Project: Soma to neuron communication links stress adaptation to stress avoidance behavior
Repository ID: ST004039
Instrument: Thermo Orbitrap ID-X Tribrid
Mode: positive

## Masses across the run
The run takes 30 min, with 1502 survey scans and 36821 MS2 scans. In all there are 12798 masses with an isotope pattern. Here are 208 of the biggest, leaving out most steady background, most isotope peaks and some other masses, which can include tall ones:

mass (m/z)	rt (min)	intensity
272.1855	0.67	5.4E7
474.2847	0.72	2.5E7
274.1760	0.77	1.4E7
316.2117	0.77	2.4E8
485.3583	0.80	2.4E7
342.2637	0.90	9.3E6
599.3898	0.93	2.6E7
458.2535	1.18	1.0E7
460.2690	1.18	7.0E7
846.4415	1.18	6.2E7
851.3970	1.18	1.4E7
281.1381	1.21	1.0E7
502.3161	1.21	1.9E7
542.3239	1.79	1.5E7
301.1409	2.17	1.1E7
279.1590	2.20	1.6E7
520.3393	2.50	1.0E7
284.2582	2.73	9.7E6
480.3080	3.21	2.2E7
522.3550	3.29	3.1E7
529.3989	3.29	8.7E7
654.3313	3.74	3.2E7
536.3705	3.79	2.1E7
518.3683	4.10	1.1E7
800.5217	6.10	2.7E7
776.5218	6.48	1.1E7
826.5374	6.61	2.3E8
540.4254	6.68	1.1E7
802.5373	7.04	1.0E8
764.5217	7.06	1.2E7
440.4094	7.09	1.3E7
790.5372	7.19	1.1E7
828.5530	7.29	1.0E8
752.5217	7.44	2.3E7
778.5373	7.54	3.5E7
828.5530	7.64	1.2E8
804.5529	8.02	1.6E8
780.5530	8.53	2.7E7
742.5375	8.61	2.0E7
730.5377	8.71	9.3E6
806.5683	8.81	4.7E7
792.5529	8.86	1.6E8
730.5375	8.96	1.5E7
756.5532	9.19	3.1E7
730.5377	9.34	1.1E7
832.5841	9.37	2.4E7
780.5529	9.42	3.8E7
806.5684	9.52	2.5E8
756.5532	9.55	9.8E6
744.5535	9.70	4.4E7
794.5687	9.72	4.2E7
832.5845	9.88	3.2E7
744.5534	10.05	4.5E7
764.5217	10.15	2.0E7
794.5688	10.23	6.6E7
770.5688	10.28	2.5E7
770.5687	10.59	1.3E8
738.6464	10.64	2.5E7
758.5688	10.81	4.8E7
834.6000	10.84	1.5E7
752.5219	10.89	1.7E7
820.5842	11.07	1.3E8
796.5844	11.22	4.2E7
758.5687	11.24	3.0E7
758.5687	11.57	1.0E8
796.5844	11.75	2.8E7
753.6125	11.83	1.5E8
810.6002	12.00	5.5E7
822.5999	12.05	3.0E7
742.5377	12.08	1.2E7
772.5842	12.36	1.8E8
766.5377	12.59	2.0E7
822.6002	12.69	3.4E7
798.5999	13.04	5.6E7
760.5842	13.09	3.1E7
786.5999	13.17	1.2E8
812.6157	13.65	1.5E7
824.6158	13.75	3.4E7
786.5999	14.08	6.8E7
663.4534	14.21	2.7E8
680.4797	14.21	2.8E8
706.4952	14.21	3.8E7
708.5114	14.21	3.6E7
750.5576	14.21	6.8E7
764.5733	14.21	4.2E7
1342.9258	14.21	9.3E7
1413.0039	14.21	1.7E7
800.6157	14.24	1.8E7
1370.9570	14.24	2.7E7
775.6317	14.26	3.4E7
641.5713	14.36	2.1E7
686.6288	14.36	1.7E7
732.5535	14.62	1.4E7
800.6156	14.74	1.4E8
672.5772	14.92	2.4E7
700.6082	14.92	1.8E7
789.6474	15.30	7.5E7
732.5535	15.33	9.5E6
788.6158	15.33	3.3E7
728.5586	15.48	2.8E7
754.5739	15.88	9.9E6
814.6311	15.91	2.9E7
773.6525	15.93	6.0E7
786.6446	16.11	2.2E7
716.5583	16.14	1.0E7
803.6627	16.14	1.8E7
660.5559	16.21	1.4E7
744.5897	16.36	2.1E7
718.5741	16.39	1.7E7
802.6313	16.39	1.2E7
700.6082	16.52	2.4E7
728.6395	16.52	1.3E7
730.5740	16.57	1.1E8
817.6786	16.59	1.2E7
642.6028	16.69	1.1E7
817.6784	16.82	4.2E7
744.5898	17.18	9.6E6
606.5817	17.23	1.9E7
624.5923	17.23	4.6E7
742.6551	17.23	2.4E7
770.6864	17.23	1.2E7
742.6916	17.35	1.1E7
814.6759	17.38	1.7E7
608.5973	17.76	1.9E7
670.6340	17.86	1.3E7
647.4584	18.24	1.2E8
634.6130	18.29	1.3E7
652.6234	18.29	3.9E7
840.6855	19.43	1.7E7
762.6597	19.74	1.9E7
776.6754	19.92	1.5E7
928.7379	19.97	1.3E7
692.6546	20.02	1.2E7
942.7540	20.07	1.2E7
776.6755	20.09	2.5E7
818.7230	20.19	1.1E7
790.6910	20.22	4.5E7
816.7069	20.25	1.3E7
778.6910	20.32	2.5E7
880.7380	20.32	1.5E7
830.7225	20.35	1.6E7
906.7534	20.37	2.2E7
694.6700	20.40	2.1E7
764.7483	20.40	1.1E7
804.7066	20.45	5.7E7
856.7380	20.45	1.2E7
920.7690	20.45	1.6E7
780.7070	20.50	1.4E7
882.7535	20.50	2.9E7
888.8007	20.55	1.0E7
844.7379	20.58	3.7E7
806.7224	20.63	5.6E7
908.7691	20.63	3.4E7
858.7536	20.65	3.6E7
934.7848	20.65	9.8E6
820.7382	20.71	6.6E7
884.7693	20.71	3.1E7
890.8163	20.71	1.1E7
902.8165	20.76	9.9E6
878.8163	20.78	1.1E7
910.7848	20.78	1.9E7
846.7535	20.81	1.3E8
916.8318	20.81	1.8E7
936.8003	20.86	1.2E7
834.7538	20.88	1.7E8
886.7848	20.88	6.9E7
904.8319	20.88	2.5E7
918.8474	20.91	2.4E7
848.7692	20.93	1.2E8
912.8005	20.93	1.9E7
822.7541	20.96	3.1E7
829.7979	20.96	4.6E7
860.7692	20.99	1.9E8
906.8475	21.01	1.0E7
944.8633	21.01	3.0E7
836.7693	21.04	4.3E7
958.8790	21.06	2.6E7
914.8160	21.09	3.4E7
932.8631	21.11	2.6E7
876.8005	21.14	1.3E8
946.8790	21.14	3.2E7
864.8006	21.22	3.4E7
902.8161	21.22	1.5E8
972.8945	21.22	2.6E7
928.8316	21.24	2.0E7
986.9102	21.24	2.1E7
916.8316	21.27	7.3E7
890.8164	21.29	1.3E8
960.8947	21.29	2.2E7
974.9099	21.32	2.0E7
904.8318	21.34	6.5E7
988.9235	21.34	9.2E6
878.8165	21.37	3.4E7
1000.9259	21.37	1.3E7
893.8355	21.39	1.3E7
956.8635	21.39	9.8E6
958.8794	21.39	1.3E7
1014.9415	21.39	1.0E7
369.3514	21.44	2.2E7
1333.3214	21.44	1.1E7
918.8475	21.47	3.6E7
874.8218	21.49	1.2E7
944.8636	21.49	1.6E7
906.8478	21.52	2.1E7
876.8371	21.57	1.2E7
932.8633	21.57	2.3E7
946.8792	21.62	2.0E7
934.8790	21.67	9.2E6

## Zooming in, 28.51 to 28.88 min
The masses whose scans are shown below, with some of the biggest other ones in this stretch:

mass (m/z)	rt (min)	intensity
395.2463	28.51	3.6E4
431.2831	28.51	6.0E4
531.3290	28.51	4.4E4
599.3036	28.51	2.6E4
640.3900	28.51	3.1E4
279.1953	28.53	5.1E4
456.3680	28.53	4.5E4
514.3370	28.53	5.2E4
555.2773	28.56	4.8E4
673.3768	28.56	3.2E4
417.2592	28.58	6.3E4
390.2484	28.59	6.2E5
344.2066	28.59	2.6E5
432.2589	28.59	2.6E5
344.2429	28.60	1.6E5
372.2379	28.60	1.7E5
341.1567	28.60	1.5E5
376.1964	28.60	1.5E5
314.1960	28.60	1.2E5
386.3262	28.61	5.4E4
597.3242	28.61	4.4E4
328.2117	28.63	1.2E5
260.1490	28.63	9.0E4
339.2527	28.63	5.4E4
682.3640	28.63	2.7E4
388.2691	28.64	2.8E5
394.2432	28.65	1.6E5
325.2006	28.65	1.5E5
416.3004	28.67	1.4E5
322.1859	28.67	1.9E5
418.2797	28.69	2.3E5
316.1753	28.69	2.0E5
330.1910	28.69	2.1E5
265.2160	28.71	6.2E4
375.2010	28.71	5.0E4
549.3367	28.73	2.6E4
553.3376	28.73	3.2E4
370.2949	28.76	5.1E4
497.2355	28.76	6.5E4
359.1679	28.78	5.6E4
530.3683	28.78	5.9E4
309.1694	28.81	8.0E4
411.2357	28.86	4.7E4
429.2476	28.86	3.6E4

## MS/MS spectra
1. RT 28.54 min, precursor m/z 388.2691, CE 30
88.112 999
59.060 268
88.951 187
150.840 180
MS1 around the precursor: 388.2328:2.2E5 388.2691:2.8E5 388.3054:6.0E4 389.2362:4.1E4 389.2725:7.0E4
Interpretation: Best ion formula, uncertain: C20H38NO6+. This scan alone may not settle the call. Confidence 0.88. The spectrum may be mixed.
Peaks: 88.112 = C5H14N+

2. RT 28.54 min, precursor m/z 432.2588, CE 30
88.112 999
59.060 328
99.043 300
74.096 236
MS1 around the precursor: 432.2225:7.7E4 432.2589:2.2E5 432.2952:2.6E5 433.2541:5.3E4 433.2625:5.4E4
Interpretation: Best ion formula, uncertain: C21H38NO8+. This scan alone may not settle the call. Confidence 0.83. The spectrum may be mixed.
Peaks: 74.096 = C4H12N+ | 88.112 = C5H14N+ | 99.043 = C5H7O2+

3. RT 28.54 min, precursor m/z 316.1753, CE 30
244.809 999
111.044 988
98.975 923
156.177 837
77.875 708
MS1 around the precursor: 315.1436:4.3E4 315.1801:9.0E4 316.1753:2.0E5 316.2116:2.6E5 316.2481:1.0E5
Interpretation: Best ion formula, uncertain: C15H26NO6+. This scan alone may not settle the call. Much of the strong signal is not assigned to this ion. The spectrum may be mixed.

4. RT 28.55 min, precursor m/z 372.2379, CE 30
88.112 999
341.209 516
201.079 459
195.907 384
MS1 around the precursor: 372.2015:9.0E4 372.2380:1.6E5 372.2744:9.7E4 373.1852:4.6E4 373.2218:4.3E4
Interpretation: Best ion formula, uncertain: C19H34NO6+. This scan alone may not settle the call. The spectrum may be mixed.

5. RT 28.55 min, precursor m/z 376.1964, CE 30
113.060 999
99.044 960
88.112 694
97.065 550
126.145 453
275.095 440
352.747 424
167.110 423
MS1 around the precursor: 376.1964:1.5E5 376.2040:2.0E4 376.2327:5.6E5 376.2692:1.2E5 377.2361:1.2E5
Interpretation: Best ion formula, uncertain: C17H30NO8+. Confidence 0.57. The spectrum may be mixed.
Peaks: 88.112 = C5H14N+ | 97.065 = C6H9O+ | 99.044 = C5H7O2+ | 113.060 = C6H9O2+

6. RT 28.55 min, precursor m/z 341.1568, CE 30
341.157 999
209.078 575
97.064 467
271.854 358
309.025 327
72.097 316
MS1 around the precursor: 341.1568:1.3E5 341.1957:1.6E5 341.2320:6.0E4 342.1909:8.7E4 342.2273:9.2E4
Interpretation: Best ion formula, uncertain: C15H26NaO7+. This ion alone may not settle the call. Confidence 0.76. The spectrum may be mixed.
Peaks: 97.064 = C6H9O+ | 209.078 = C9H14NaO4+ loss of C6H12O3 | 341.157 = precursor

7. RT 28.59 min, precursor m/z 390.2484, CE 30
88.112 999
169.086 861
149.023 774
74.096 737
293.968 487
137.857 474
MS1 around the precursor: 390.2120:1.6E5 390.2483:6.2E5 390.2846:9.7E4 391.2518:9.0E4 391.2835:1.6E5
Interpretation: Best ion formula, uncertain: C19H36NO7+. This scan alone may not settle the call. Confidence 0.87.
Peaks: 74.096 = C4H12N+ | 88.112 = C5H14N+ | 149.023 = C8H5O3+ | 169.086 = C9H13O3+

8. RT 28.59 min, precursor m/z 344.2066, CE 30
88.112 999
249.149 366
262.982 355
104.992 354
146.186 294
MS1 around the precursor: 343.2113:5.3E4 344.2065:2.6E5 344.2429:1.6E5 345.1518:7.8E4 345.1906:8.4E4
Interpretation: Best ion formula, uncertain: C17H30NO6+. This scan alone may not settle the call. The spectrum may be mixed.

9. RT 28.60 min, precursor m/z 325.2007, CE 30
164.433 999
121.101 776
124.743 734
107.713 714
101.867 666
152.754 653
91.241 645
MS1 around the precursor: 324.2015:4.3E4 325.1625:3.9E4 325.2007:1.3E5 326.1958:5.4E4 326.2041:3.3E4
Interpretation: Composition C18H29O5+; not identified further. This scan alone may not settle the call. Much of the strong signal is not assigned to this ion.

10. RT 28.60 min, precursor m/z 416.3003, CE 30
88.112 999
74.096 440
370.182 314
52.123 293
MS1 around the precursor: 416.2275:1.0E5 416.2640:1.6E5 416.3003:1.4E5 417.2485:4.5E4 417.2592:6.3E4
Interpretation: Best ion formula, uncertain: C22H42NO6+. This scan alone may not settle the call. Confidence 0.83. The spectrum may be mixed.
Peaks: 74.096 = C4H12N+ | 88.112 = C5H14N+

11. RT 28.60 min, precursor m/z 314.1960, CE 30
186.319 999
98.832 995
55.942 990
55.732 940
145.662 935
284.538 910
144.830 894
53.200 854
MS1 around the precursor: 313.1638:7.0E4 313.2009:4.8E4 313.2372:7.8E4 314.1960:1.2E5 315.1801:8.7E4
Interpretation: Best ion formula, uncertain: C16H28NO5+. This ion alone may not settle the call. Much of the strong signal is not assigned to this ion.

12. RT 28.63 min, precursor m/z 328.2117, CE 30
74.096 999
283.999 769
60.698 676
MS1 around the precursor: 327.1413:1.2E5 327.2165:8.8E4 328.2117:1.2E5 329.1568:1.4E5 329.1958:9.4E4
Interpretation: Best ion formula, uncertain: C17H30NO5+. This scan alone may not settle the call. Much of the strong signal is not assigned to this ion.

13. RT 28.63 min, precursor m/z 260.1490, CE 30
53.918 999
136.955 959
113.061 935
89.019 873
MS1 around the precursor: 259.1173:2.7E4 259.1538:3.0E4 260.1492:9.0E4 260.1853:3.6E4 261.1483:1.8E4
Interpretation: Best ion formula, uncertain: C12H22NO5+. This scan alone may not settle the call. Much of the strong signal is not assigned to this ion.

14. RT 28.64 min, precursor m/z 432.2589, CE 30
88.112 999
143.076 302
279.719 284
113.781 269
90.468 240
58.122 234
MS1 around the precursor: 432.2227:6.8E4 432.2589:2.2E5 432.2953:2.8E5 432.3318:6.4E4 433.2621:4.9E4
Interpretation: Best ion formula, uncertain: C21H38NO8+. This scan alone may not settle the call. Much of the strong signal is not assigned to this ion. The spectrum may be mixed.

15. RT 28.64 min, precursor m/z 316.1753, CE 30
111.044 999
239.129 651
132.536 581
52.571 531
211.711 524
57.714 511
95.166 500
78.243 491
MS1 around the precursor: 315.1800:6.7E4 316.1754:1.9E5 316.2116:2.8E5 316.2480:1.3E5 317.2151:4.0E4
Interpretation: Composition C15H26NO6+; not identified further. This scan alone may not settle the call. Much of the strong signal is not assigned to this ion. The spectrum may be mixed.

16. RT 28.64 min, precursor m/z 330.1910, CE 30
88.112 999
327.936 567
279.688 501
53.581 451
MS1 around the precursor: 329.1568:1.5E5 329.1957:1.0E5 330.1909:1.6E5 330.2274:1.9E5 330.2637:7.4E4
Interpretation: Best ion formula, uncertain: C16H28NO6+. This scan alone may not settle the call. Much of the strong signal is not assigned to this ion. The spectrum may be mixed.

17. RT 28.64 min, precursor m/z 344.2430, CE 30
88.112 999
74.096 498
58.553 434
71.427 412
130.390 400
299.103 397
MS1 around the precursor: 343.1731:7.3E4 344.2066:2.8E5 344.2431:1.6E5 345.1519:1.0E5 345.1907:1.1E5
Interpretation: Best ion formula, uncertain: C18H34NO5+. This scan alone may not settle the call. Much of the strong signal is not assigned to this ion. The spectrum may be mixed.

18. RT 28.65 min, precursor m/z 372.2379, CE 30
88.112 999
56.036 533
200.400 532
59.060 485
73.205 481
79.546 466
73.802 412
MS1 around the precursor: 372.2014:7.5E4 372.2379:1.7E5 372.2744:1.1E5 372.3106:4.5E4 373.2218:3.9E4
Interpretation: Best ion formula, uncertain: C19H34NO6+. This ion alone may not settle the call. Much of the strong signal is not assigned to this ion. The spectrum may be mixed.

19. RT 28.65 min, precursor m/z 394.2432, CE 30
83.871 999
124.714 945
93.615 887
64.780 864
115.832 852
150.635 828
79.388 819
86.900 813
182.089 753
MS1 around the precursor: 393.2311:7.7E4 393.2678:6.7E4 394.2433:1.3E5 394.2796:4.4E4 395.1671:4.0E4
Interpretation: Best ion formula, uncertain: C18H36NO8+. This ion alone may not settle the call. Much of the strong signal is not assigned to this ion.

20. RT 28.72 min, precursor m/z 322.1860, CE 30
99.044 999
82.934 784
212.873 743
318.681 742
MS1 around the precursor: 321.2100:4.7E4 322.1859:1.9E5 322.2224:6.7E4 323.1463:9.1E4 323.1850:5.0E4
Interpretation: Best ion formula, uncertain: C14H28NO7+. This scan alone may not settle the call. Much of the strong signal is not assigned to this ion.

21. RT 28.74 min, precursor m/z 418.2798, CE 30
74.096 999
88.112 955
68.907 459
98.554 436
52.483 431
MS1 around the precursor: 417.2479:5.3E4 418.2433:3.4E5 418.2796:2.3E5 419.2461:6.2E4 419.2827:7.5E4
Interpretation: Composition C21H40NO7+; not identified further. This scan alone may not settle the call. Confidence 0.91. The spectrum may be mixed.
Peaks: 74.096 = C4H12N+ | 88.112 = C5H14N+

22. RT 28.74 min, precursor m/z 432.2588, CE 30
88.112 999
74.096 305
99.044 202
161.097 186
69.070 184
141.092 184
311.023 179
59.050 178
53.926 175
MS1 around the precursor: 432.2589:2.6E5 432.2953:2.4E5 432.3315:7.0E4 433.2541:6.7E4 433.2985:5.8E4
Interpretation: Best ion formula, uncertain: C21H38NO8+. This scan alone may not settle the call. Confidence 0.83. The spectrum may be mixed.
Peaks: 69.070 = C5H9+ | 74.096 = C4H12N+ | 88.112 = C5H14N+ | 99.044 = C5H7O2+

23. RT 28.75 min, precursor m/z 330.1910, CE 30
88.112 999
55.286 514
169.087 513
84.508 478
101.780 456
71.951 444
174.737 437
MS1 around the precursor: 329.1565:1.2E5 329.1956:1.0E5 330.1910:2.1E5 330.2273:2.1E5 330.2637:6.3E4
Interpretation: Composition C16H28NO6+; not identified further. This scan alone may not settle the call. Much of the strong signal is not assigned to this ion. The spectrum may be mixed.

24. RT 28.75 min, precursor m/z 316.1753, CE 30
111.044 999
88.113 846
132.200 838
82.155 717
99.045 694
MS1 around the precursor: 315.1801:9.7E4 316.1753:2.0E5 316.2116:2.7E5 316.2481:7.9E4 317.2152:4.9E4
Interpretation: Composition C15H26NO6+; not identified further. Confidence 0.92. The spectrum may be mixed.
Peaks: 88.113 = C5H14N+ | 99.045 = C5H7O2+ | 111.044 = C6H7O2+

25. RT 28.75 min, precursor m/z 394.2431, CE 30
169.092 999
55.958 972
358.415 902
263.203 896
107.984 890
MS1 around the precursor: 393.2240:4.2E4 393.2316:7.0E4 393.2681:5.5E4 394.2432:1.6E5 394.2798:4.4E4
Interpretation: Best ion formula, uncertain: C18H36NO8+. This ion alone may not settle the call. Much of the strong signal is not assigned to this ion.

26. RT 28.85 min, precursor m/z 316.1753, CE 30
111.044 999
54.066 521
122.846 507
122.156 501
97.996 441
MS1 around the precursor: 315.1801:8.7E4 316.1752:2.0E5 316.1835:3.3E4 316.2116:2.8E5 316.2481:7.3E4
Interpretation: Composition C15H26NO6+; not identified further. This scan alone may not settle the call. Much of the strong signal is not assigned to this ion. The spectrum may be mixed.

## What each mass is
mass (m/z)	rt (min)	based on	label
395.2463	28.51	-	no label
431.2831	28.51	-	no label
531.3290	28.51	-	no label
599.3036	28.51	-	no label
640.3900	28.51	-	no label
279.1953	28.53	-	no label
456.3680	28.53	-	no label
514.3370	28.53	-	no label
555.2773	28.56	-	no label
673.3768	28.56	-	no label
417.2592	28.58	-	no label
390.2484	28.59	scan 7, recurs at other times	tentatively C19H36NO7+ (perhaps background, or a peak's tail)
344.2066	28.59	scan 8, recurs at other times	tentatively C17H30NO6+ (the spectrum may be mixed) (perhaps background, or a peak's tail)
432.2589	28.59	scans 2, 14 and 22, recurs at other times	tentatively C21H38NO8+ (the spectrum may be mixed) (perhaps background, or a peak's tail)
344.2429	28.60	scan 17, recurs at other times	tentatively C18H34NO5+ (the spectrum may be mixed) (perhaps background, or a peak's tail)
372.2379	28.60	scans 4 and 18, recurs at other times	tentatively C19H34NO6+ (the spectrum may be mixed) (perhaps background, or a peak's tail)
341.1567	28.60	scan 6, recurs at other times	tentatively C15H26NaO7+ (the spectrum may be mixed) (perhaps background, or a peak's tail)
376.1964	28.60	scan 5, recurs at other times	tentatively C17H30NO8+ (the spectrum may be mixed) (perhaps background, or a peak's tail)
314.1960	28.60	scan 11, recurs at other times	tentatively C16H28NO5+ (the spectrum may be mixed) (perhaps background, or a peak's tail)
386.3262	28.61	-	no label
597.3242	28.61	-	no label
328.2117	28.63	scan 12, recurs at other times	tentatively C17H30NO5+ (the spectrum may be mixed) (perhaps background, or a peak's tail)
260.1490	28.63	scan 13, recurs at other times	tentatively C12H22NO5+ (the spectrum may be mixed) (perhaps background, or a peak's tail)
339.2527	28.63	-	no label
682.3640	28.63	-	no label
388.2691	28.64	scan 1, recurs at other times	tentatively C20H38NO6+ (the spectrum may be mixed) (perhaps background, or a peak's tail)
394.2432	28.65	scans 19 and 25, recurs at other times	tentatively C18H36NO8+ (the spectrum may be mixed) (perhaps background, or a peak's tail)
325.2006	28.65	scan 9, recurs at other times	probably C18H29O5+ (the spectrum may be mixed) (perhaps background, or a peak's tail)
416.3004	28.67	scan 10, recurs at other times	tentatively C22H42NO6+ (the spectrum may be mixed) (perhaps background, or a peak's tail)
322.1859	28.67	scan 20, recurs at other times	tentatively C14H28NO7+ (the spectrum may be mixed) (perhaps background, or a peak's tail)
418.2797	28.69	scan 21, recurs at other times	probably C21H40NO7+ (the spectrum may be mixed) (perhaps background, or a peak's tail)
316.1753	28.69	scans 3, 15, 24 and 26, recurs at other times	tentatively C15H26NO6+ (the spectrum may be mixed) (perhaps background, or a peak's tail)
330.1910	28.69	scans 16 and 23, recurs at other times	tentatively C16H28NO6+ (the spectrum may be mixed) (perhaps background, or a peak's tail)
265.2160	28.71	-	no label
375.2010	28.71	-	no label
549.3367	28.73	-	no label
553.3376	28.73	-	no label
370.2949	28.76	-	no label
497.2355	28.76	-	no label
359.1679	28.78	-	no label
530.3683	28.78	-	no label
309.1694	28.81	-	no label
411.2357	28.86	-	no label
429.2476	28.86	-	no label